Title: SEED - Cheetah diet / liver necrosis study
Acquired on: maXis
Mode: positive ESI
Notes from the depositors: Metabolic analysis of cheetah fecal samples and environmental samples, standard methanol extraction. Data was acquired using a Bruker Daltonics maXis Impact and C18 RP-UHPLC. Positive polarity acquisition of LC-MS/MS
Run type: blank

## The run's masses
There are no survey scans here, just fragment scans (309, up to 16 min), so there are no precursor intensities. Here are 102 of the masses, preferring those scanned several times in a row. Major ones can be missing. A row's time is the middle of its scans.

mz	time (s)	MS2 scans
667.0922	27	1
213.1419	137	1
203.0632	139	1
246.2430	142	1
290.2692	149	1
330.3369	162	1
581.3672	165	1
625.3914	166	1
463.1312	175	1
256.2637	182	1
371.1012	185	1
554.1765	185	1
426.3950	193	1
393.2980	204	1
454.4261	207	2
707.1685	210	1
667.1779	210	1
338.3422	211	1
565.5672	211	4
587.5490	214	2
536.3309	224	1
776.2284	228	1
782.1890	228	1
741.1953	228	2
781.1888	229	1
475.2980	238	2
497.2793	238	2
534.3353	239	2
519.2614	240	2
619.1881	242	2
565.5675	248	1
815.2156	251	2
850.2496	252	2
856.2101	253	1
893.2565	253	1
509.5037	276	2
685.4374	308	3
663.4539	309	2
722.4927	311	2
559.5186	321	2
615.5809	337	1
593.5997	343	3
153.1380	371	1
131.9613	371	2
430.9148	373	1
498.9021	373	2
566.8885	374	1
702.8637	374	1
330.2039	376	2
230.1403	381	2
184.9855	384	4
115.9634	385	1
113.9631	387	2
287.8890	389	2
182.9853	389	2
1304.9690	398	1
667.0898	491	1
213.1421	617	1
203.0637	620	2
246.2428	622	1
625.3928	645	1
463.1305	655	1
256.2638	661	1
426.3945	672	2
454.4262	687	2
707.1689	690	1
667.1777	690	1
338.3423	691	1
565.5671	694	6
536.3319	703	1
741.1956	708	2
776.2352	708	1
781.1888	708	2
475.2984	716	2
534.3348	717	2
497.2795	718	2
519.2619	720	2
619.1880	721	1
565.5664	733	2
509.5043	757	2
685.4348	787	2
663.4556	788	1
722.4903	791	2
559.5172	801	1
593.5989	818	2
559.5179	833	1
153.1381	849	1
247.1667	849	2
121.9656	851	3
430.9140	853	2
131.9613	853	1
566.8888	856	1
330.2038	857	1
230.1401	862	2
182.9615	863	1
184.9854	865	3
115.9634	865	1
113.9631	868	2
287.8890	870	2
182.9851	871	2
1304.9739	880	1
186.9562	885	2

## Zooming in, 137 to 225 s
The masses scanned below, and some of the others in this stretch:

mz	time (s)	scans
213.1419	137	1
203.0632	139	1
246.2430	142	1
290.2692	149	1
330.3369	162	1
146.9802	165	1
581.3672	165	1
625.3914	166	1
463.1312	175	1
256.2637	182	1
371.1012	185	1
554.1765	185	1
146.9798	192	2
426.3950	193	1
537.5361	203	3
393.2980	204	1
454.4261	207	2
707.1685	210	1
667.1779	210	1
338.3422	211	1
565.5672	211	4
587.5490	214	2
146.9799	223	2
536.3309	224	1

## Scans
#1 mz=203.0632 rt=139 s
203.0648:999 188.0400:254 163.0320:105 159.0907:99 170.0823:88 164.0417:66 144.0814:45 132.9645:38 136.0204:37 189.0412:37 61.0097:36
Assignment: Best ion formula, uncertain: C11H11N2S+. This spectrum alone may not be enough to confirm it. Confidence 0.84.
Candidates, with the chance of each:
- 1,6-dimethyl-[1,3]thiazolo[3,2-a]benzimidazole, Cc1ccc2c(c1)nc1scc(C)n12 as [M+H]+ (0.20)
- 1,4-dimethyl-[1,3]thiazolo[3,2-a]benzimidazol-4-ium, Cc1csc2n1c1ccccc1[n+]2C as [M]+ (0.11)
- Cc1ccc2nc3scc(C)n3c2c1 as [M+H]+ (in silico) (0.07)
- something else (0.62)
Annotated peaks:
- 203.0648 C11H11N2S+ (precursor)
- 188.0400 C10H8N2S+•
- 163.0320 C8H7N2S+ loss of C3H4
- 144.0814 C10H10N+ loss of CHNS
- 61.0097 C2H5S+ loss of C9H6N2

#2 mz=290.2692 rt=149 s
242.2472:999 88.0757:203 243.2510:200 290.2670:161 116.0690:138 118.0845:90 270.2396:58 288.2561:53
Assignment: Best ion formula, uncertain: C16H36NO3+. Confidence 0.50.
Candidates for C16H36NO3 [M]+, with the chance of each:
- dodecyl-hydroxy-bis(2-hydroxyethyl)azanium, CCCCCCCCCCCC[N+](O)(CCO)CCO (0.43)
- something else (0.57)
Annotated peaks:
- 290.2670 C16H36NO3+ (precursor)
- 242.2472 C15H32NO+ loss of CH4O2
- 88.0757 C4H10NO+

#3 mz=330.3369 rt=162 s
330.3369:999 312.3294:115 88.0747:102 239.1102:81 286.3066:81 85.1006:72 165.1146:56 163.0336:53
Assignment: Best ion formula, uncertain: C20H44NO2+.

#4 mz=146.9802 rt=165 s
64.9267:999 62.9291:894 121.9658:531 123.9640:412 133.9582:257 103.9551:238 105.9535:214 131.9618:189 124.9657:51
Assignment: Reads as inorganic or metal-containing ion. Confidence 0.80.

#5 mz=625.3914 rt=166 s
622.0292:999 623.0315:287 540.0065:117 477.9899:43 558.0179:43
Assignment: Best ion formula, uncertain: C34H57O10+. This spectrum alone may not be enough to confirm it. Much of the strong signal is not assigned to this ion.

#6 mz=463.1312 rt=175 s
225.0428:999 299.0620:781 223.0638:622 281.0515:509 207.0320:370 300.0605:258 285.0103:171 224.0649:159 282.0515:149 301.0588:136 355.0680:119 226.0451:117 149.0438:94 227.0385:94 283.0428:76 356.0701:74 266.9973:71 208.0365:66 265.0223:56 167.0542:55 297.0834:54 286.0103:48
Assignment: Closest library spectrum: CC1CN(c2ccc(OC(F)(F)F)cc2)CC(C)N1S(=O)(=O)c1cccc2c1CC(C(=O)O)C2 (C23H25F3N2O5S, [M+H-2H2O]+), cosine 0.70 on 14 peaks; too weak to name it.

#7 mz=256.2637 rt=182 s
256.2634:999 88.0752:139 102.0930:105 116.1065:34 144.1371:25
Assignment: [M+H]+ of C16H33NO; probably Palmitamide, CCCCCCCCCCCCCCCC(N)=O or a near isomer. Confidence 0.73. Class: Fatty Acyls.
Candidates for C16H33NO [M+H]+, with the chance of each:
- Palmitamide, CCCCCCCCCCCCCCCC(N)=O (0.46)
- something else (0.54)
Annotated peaks:
- 256.2634 C16H34NO+ (precursor)
- 116.1065 C6H14NO+ loss of C10H20
- 88.0752 C4H10NO+ loss of C12H24

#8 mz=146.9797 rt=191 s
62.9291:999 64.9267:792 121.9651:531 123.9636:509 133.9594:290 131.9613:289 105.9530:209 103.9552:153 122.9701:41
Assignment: Reads as inorganic or metal-containing ion. Confidence 0.80.

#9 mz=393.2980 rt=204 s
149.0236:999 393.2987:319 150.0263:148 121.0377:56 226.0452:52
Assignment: Likely formula C22H42O4 ([M+Na]+, ion C22H42NaO4+).

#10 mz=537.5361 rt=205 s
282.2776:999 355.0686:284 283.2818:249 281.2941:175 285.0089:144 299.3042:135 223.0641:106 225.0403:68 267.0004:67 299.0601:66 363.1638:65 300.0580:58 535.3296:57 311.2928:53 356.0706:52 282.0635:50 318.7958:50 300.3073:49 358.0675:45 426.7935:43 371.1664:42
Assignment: The ion is C34H69N2O2+.

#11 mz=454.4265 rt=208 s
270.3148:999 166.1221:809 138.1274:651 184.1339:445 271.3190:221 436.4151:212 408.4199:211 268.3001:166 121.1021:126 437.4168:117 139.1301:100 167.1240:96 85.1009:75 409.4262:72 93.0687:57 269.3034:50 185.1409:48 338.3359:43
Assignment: Tentatively 10-(octadecylamino)-10-oxodecanoic acid, CCCCCCCCCCCCCCCCCCNC(=O)CCCCCCCCC(=O)O or a related isomer (C28H55NO3, [M+H]+). Confidence 0.52. Class: Fatty Acyls.
Candidates for C28H55NO3 [M+H]+, with the chance of each:
- 10-(octadecylamino)-10-oxodecanoic acid, CCCCCCCCCCCCCCCCCCNC(=O)CCCCCCCCC(=O)O (0.40)
- something else (0.60)
Annotated peaks:
- 436.4151 C28H54NO2+ loss of H2O
- 408.4199 C27H54NO+ loss of CH2O2
- 270.3148 C18H40N+ loss of C10H16O3
- 268.3001 C18H38N+ loss of C10H18O3
- 184.1339 C10H18NO2+
- 166.1221 C10H16NO+
- 138.1274 C9H16N+
- 121.1021 C9H13+
- 85.1009 C6H13+

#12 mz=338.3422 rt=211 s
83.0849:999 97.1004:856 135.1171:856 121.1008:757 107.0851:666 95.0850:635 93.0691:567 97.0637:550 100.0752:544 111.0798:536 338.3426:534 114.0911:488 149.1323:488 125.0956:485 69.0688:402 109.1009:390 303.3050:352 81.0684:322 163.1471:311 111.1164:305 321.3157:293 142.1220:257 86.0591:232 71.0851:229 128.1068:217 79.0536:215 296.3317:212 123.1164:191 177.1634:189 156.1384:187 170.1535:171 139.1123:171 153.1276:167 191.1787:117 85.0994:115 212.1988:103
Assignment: Likely formula C22H43NO ([M+H]+, ion C22H44NO+). Confidence 0.96. Class: Fatty Acyls.
Annotated peaks:
- 338.3426 C22H44NO+ (precursor)
- 321.3157 C22H41O+ loss of NH3
- 303.3050 C22H39+ loss of H2O + NH3
- 296.3317 C20H42N+ loss of C2H2O
- 177.1634 C13H21+
- 170.1535 C10H20NO+ loss of C12H24
- 156.1384 C9H18NO+ loss of C13H26
- 153.1276 C10H17O+ loss of C12H27N
- 149.1323 C11H17+
- 142.1220 C8H16NO+ loss of C14H28
- 139.1123 C9H15O+ loss of C13H29N
- 135.1171 C10H15+
- 128.1068 C7H14NO+
- 125.0956 C8H13O+
- 123.1164 C9H15+
- 121.1008 C9H13+
- 114.0911 C6H12NO+
- 111.1164 C8H15+
- 111.0798 C7H11O+
- 109.1009 C8H13+
- 107.0851 C8H11+
- 100.0752 C5H10NO+
- 97.1004 C7H13+
- 95.0850 C7H11+
- 93.0691 C7H9+
- 86.0591 C4H8NO+
- 83.0849 C6H11+
- 79.0536 C6H7+
- 71.0851 C5H11+

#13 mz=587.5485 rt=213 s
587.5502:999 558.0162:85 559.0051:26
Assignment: The ion is C36H72N2NaO2+. Another ion of the same compound would help confirm this.

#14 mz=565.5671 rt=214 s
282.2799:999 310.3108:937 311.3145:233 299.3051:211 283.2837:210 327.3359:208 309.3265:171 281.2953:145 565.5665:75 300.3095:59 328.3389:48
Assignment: Tentatively N-[2-(hexadecanoylamino)ethyl]octadecanamide, CCCCCCCCCCCCCCCCCC(=O)NCCNC(=O)CCCCCCCCCCCCCCC or a related isomer (C36H72N2O2, [M+H]+). Confidence 0.52. Class: Fatty Acyls.
Candidates for C36H72N2O2 [M+H]+, with the chance of each:
- N-[2-(hexadecanoylamino)ethyl]octadecanamide, CCCCCCCCCCCCCCCCCC(=O)NCCNC(=O)CCCCCCCCCCCCCCC (0.43)
- something else (0.57)
Annotated peaks:
- 565.5665 C36H73N2O2+ (precursor)
- 327.3359 C20H43N2O+
- 310.3108 C20H40NO+
- 309.3265 C20H41N2+
- 299.3051 C18H39N2O+
- 282.2799 C18H36NO+
- 281.2953 C18H37N2+

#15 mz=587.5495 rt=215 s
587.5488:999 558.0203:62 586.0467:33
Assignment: Comes out with scan 14, and together they fit one molecule, C36H72N2O2, as [M+H]+ there and [M+Na]+ here. The ion is then C36H72N2NaO2+.

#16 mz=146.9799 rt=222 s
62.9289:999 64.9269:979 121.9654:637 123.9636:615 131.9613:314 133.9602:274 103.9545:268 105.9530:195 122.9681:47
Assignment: Reads as inorganic or metal-containing ion. Confidence 0.80.

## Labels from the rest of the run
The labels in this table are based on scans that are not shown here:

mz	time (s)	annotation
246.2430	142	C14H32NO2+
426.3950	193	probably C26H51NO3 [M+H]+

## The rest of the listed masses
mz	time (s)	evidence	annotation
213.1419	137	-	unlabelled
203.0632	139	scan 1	tentatively C11H11N2S+
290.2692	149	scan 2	tentatively C16H36NO3+
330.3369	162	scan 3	tentatively C20H44NO2+
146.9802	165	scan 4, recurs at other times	probably an inorganic or metal-containing ion (perhaps background, or a peak's tail)
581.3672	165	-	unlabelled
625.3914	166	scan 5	tentatively C34H57O10+ (the spectrum may be mixed)
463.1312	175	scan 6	unlabelled
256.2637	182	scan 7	likely Palmitamide or an isomer, C16H33NO [M+H]+, usually a lab contaminant
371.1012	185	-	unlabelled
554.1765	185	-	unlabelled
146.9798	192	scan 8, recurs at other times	probably an inorganic or metal-containing ion (perhaps background, or a peak's tail)
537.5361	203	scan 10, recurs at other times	probably C34H69N2O2+ (perhaps background, or a peak's tail)
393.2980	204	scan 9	probably C22H42O4 [M+Na]+
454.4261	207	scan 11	tentatively 10-(octadecylamino)-10-oxodecanoic acid or an isomer, C28H55NO3 [M+H]+, usually a lab contaminant
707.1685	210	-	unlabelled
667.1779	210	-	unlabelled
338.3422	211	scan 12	probably C22H43NO [M+H]+
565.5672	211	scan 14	tentatively N-[2-(hexadecanoylamino)ethyl]octadecanamide or an isomer, C36H72N2O2 [M+H]+, usually a lab contaminant
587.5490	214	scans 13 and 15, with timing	probably [M+Na]+ of the molecule that gives 565.5672 (tentatively N-[2-(hexadecanoylamino)ethyl]octadecanamide or an isomer), usually a lab contaminant
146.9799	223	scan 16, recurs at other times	probably an inorganic or metal-containing ion (perhaps background, or a peak's tail)
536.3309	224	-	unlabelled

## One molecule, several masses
- At 211 s, 2 masses probably come from one molecule, tentatively N-[2-(hexadecanoylamino)ethyl]octadecanamide or an isomer (C36H72N2O2), usually a lab contaminant: 565.5672 [M+H]+ and 587.5490 [M+Na]+.